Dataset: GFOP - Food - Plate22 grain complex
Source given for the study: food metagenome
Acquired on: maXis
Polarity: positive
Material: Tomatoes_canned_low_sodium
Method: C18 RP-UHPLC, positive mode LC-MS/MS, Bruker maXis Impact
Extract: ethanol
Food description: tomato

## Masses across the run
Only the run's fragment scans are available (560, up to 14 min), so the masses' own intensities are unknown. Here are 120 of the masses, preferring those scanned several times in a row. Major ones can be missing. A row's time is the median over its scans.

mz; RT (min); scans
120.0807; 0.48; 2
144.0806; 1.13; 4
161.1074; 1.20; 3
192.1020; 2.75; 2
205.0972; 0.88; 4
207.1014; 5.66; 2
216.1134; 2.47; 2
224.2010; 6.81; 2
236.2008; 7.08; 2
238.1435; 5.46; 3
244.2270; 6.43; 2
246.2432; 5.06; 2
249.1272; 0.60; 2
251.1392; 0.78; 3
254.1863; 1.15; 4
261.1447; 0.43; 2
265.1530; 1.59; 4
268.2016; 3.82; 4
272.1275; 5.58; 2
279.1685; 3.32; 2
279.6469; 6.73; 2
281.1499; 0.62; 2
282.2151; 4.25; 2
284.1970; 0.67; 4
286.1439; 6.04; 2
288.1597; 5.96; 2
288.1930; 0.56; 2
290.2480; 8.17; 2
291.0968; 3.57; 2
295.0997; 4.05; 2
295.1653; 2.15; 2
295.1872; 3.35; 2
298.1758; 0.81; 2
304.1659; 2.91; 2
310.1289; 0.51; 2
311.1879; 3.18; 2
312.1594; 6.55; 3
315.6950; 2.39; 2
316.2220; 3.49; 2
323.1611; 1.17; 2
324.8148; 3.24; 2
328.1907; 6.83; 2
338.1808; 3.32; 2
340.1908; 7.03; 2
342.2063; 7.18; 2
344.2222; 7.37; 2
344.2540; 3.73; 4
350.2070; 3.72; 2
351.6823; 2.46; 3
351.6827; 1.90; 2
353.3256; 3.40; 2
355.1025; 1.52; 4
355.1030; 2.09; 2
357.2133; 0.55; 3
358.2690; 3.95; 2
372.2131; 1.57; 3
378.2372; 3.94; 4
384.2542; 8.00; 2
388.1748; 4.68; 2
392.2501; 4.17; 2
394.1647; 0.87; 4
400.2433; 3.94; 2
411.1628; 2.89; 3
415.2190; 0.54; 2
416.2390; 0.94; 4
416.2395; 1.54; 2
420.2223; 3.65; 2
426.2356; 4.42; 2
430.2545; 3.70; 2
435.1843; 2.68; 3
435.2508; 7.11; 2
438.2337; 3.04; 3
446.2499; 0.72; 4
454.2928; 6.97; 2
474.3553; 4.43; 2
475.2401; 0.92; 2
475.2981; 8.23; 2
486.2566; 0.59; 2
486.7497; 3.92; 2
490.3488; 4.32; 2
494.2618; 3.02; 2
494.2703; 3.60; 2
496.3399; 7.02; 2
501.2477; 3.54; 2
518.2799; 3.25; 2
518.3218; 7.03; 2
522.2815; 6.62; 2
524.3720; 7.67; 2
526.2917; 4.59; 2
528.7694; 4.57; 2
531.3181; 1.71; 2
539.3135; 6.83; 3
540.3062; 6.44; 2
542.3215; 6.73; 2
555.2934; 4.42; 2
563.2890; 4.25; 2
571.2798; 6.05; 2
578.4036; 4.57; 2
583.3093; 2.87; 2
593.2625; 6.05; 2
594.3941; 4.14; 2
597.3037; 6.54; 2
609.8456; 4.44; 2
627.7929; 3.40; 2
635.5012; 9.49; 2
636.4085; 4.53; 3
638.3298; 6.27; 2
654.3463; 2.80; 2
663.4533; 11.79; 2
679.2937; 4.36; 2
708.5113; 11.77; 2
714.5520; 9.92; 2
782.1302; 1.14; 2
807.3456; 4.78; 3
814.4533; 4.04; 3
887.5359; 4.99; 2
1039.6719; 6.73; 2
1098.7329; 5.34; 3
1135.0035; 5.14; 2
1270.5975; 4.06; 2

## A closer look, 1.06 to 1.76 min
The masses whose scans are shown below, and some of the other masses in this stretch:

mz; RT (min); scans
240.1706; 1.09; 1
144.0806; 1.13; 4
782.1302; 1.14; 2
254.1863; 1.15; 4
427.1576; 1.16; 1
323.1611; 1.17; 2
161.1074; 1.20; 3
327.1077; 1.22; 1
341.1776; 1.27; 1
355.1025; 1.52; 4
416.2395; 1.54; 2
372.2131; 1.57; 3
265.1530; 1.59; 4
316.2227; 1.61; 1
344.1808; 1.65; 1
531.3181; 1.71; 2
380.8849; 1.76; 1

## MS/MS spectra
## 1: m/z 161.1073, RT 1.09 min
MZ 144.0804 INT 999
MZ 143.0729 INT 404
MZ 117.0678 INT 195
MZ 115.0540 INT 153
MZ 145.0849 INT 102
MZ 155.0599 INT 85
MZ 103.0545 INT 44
Likely Tryptamine, NCCc1c[nH]c2ccccc12 (C10H12N2, [M+H]+). Estimated probability 0.83.
Annotated peaks: 144.0804 C10H10N+; 143.0729 C10H9N+•; 115.0540 C9H7+; 103.0545 C8H7+
Structure candidates for C10H12N2 [M+H]+, most likely first: Tryptamine, NCCc1c[nH]c2ccccc12 0.83; not listed 0.17

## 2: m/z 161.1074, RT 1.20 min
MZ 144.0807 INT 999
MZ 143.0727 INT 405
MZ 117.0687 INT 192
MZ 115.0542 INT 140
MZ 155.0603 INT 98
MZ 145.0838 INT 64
Likely Tryptamine, NCCc1c[nH]c2ccccc12 (C10H12N2, [M+H]+). Estimated probability 0.83.
Annotated peaks: 144.0807 C10H10N+; 143.0727 C10H9N+•; 115.0542 C9H7+
Structure candidates for C10H12N2 [M+H]+, most likely first: Tryptamine, NCCc1c[nH]c2ccccc12 0.83; not listed 0.17

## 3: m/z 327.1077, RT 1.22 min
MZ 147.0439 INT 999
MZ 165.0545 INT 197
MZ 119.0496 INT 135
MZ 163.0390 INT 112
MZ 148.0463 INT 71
Likely Coumaroyl Hexoside, O=C(C=Cc1ccc(O)cc1)OC1OC(CO)C(O)C(O)C1O or a close isomer (C15H18O8, [M+H]+). Estimated probability 0.79.
Annotated peaks: 165.0545 C9H9O3+; 163.0390 C9H7O3+; 147.0439 C9H7O2+; 119.0496 C8H7O+
Structure candidates for C15H18O8 [M+H]+, most likely first: Coumaroyl Hexoside, O=C(C=Cc1ccc(O)cc1)OC1OC(CO)C(O)C(O)C1O 0.32; O=C(O)C=Cc1ccc(OC2OC(CO)C(O)C(O)C2O)cc1 0.07; O=C(C=Cc1ccccc1O)OC1OC(CO)C(O)C(O)C1O 0.04; O=C(C=Cc1ccc(O)cc1)OCC1OC(O)C(O)C(O)C1O 0.03; O=c1ccc2c(o1)CC(OC1OC(CO)C(O)C(O)C1O)C=C2 0.03; not listed 0.51

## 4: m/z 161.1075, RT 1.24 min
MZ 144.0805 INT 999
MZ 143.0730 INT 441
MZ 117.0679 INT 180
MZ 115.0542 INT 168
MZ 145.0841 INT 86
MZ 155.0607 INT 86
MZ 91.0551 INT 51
Likely Tryptamine, NCCc1c[nH]c2ccccc12 (C10H12N2, [M+H]+). Estimated probability 0.83.
Annotated peaks: 144.0805 C10H10N+; 143.0730 C10H9N+•; 115.0542 C9H7+; 91.0551 C7H7+
Structure candidates for C10H12N2 [M+H]+, most likely first: Tryptamine, NCCc1c[nH]c2ccccc12 0.83; not listed 0.17

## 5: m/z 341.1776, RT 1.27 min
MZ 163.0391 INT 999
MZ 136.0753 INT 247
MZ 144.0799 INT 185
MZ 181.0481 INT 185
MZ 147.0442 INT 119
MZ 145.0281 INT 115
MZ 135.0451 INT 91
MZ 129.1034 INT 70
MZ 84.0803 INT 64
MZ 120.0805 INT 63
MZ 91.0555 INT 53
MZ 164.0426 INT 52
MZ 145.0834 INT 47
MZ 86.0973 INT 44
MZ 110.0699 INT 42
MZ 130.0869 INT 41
Low-mass fragments fit 144.0799 C10H10N+, 84.0803 C5H10N+. No confident formula. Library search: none.

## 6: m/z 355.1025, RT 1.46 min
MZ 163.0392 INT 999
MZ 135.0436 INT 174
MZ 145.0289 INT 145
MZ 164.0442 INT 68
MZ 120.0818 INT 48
Likely Chlorogenic Acid, O=C(C=Cc1ccc(O)c(O)c1)OC1CC(O)(C(=O)O)CC(O)C1O (C16H18O9, [M+H]+). Estimated probability 0.71.
Annotated peaks: 163.0392 C9H7O3+ caffeoyl acylium; 145.0289 C9H5O2+; 135.0436 C8H7O2+
Structure candidates for C16H18O9 [M+H]+, most likely first: Chlorogenic Acid, O=C(C=Cc1ccc(O)c(O)c1)OC1CC(O)(C(=O)O)CC(O)C1O 0.71; Cryptochlorogenic acid, O=C(C=Cc1ccc(O)c(O)c1)OC1C(O)CC(O)(C(=O)O)CC1O 0.04; not listed 0.25

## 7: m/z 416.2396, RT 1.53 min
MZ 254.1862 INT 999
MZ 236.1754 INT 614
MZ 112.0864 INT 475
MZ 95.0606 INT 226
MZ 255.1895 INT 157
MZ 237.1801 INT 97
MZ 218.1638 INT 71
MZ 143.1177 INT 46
Ion C19H34N3O7+, likely [M+H]+ of C19H33N3O7; structure open. Estimated probability 0.81.
Annotated peaks: 254.1862 C13H24N3O2+; 236.1754 C13H22N3O+; 218.1638 C13H20N3+; 143.1177 C7H15N2O+; 112.0864 C5H10N3+; 95.0606 C5H7N2+

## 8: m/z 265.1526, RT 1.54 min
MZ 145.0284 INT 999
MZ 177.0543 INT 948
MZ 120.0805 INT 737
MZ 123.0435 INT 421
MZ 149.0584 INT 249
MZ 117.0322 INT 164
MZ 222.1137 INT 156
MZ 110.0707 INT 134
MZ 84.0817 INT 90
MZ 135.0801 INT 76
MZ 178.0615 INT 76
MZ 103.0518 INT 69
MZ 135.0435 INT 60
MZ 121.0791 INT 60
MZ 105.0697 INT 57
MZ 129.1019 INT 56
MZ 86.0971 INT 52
Low-mass fragments fit 105.0697 C8H9+, 86.0971 C5H12N+. No confident formula. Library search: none.

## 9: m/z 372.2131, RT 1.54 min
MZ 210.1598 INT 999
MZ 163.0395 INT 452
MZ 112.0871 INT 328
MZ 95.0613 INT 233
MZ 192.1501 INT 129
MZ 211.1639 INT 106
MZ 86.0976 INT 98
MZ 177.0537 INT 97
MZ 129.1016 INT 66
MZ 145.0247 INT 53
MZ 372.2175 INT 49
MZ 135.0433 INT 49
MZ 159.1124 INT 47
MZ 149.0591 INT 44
Ion C17H30N3O6+, likely [M+H]+ of C17H29N3O6; structure open. Estimated probability 0.76.
Annotated peaks: 210.1598 C11H20N3O+; 192.1501 C11H18N3+; 177.0537 C10H9O3+; 163.0395 C9H7O3+; 159.1124 C7H15N2O2+; 149.0591 C9H9O2+; 145.0247 C4H5N2O4+; 135.0433 C8H7O2+; 112.0871 C5H10N3+
Structure candidates for C17H29N3O6 [M+H]+, most likely first: CCCCCC(=O)NCCc1cncn1C1OC(CO)C(O)C(O)C1O (in silico) 0.13; not listed 0.87

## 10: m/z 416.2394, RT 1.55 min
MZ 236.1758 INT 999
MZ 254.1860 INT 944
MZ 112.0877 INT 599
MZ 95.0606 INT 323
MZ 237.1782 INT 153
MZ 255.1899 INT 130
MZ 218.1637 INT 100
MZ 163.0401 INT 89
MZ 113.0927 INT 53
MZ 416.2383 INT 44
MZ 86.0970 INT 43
Ion C19H34N3O7+, likely [M+H]+ of C19H33N3O7; structure open. Estimated probability 0.80.
Annotated peaks: 416.2383 C19H34N3O7+ (precursor); 254.1860 C13H24N3O2+; 236.1758 C13H22N3O+; 218.1637 C13H20N3+; 95.0606 C5H7N2+; 86.0970 C5H12N+

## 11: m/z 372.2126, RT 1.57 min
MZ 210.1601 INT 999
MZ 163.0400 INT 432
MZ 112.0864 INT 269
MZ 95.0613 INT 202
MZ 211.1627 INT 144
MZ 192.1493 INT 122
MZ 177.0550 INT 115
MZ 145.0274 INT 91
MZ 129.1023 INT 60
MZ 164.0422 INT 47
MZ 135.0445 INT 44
Ion C17H30N3O6+, likely [M+H]+ of C17H29N3O6; structure open. Estimated probability 0.76.
Annotated peaks: 210.1601 C11H20N3O+; 192.1493 C11H18N3+; 177.0550 C10H9O3+; 145.0274 C9H5O2+; 135.0445 C8H7O2+; 112.0864 C5H10N3+
Structure candidates for C17H29N3O6 [M+H]+, most likely first: CCCCCC(=O)NCCc1cncn1C1OC(CO)C(O)C(O)C1O (in silico) 0.13; not listed 0.87

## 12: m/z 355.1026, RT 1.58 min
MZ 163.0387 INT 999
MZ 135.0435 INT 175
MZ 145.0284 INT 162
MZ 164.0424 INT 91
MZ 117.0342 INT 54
Chlorogenic Acid, C16H18O9, [M+H]+, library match (level 2). SMILES O=C(C=Cc1ccc(O)c(O)c1)OC1CC(O)(C(=O)O)CC(O)C1O Ambiguous: Cryptochlorogenic acid (O=C(C=Cc1ccc(O)c(O)c1)OC1C(O)CC(O)(C(=O)O)CC1O) fits too.
Annotated peaks: 163.0387 C9H7O3+; 145.0284 C9H5O2+; 135.0435 C8H7O2+; 117.0342 C8H5O+

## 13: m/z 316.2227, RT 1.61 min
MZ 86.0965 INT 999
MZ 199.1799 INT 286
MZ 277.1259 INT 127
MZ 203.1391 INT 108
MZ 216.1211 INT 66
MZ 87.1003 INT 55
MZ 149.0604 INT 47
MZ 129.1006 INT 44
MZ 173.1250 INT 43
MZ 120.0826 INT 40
Best ion formula, uncertain: C15H30N3O4+. This spectrum alone may not be enough to confirm it. Estimated probability 0.78.
Annotated peaks: 203.1391 C9H19N2O3+; 199.1799 C11H23N2O+; 149.0604 C9H9O2+; 86.0965 C5H12N+

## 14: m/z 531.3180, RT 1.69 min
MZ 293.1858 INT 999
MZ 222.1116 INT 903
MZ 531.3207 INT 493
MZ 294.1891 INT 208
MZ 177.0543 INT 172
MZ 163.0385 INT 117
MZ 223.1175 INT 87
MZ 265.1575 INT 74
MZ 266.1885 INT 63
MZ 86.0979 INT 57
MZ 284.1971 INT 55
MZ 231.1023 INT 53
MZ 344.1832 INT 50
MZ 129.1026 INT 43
Likely Kukoamine A, O=C(CCc1ccc(O)c(O)c1)NCCCNCCCCNCCCNC(=O)CCc1ccc(O)c(O)c1 (C28H42N4O6, [M+H]+). Estimated probability 0.80. Likely class: Phenols.
Annotated peaks: 531.3207 C28H43N4O6+ (precursor); 293.1858 C16H25N2O3+; 284.1971 C14H26N3O3+; 266.1885 C19H24N+; 265.1575 C19H21O+; 231.1023 C14H15O3+; 222.1116 C12H16NO3+; 177.0543 C10H9O3+; 163.0385 C9H7O3+
Structure candidates for C28H42N4O6 [M+H]+, most likely first: Kukoamine A, O=C(CCc1ccc(O)c(O)c1)NCCCNCCCCNCCCNC(=O)CCc1ccc(O)c(O)c1 0.80; Kukoamine B, NCCCN(CCCCNCCCNC(=O)CCc1ccc(O)c(O)c1)C(=O)CCc1ccc(O)c(O)c1 0.14; not listed 0.06

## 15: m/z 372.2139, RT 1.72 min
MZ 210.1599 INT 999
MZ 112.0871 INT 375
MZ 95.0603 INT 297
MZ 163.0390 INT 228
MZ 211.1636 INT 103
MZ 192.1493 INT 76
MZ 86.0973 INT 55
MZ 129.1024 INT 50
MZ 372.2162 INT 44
Ion C17H30N3O6+, likely [M+H]+ of C17H29N3O6; structure open. Estimated probability 0.78.
Annotated peaks: 372.2162 C17H30N3O6+ (precursor); 210.1599 C11H20N3O+; 192.1493 C11H18N3+; 163.0390 C9H7O3+; 112.0871 C5H10N3+; 95.0603 C5H7N2+
Structure candidates for C17H29N3O6 [M+H]+, most likely first: CCCCCC(=O)NCCc1cncn1C1OC(CO)C(O)C(O)C1O (in silico) 0.13; not listed 0.87

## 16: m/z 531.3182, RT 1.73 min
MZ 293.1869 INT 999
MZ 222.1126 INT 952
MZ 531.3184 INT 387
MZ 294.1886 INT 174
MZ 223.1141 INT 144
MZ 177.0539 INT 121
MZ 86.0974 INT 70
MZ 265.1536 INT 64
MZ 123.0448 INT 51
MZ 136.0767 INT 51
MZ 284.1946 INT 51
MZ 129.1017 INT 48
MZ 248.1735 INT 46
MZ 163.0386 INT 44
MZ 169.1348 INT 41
Likely Kukoamine A, O=C(CCc1ccc(O)c(O)c1)NCCCNCCCCNCCCNC(=O)CCc1ccc(O)c(O)c1 (C28H42N4O6, [M+H]+). Estimated probability 0.81.
Annotated peaks: 531.3184 C28H43N4O6+ (precursor); 293.1869 C16H25N2O3+; 265.1536 C14H21N2O3+; 222.1126 C12H16NO3+; 177.0539 C10H9O3+; 163.0386 C9H7O3+; 123.0448 C7H7O2+
Structure candidates for C28H42N4O6 [M+H]+, most likely first: Kukoamine A, O=C(CCc1ccc(O)c(O)c1)NCCCNCCCCNCCCNC(=O)CCc1ccc(O)c(O)c1 0.81; Kukoamine B, NCCCN(CCCCNCCCNC(=O)CCc1ccc(O)c(O)c1)C(=O)CCc1ccc(O)c(O)c1 0.14; not listed 0.05

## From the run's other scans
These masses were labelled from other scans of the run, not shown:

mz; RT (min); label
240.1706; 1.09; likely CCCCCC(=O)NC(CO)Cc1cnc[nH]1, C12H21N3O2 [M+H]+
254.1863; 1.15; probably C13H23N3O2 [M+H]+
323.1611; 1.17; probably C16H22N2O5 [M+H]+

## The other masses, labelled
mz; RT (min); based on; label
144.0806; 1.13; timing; probably [M+H-NH3]+ of the molecule that gives 161.1074 (likely Tryptamine)
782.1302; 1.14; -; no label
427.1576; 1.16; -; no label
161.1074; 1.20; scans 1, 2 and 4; likely Tryptamine, C10H12N2 [M+H]+
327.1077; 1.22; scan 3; likely Coumaroyl Hexoside or an isomer, C15H18O8 [M+H]+
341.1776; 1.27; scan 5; no label
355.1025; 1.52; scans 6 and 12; likely Chlorogenic Acid, C16H18O9 [M+H]+
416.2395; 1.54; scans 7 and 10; probably C19H33N3O7 [M+H]+
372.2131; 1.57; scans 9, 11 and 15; probably C17H29N3O6 [M+H]+
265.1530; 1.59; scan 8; no label
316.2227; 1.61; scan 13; tentatively C15H30N3O4+
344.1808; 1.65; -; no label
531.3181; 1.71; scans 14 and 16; likely Kukoamine A, C28H42N4O6 [M+H]+
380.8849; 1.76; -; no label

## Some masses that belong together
- At 1.20 min, 2 masses probably come from one molecule, likely Tryptamine (C10H12N2): 161.1074 [M+H]+ and 144.0806 [M+H-NH3]+.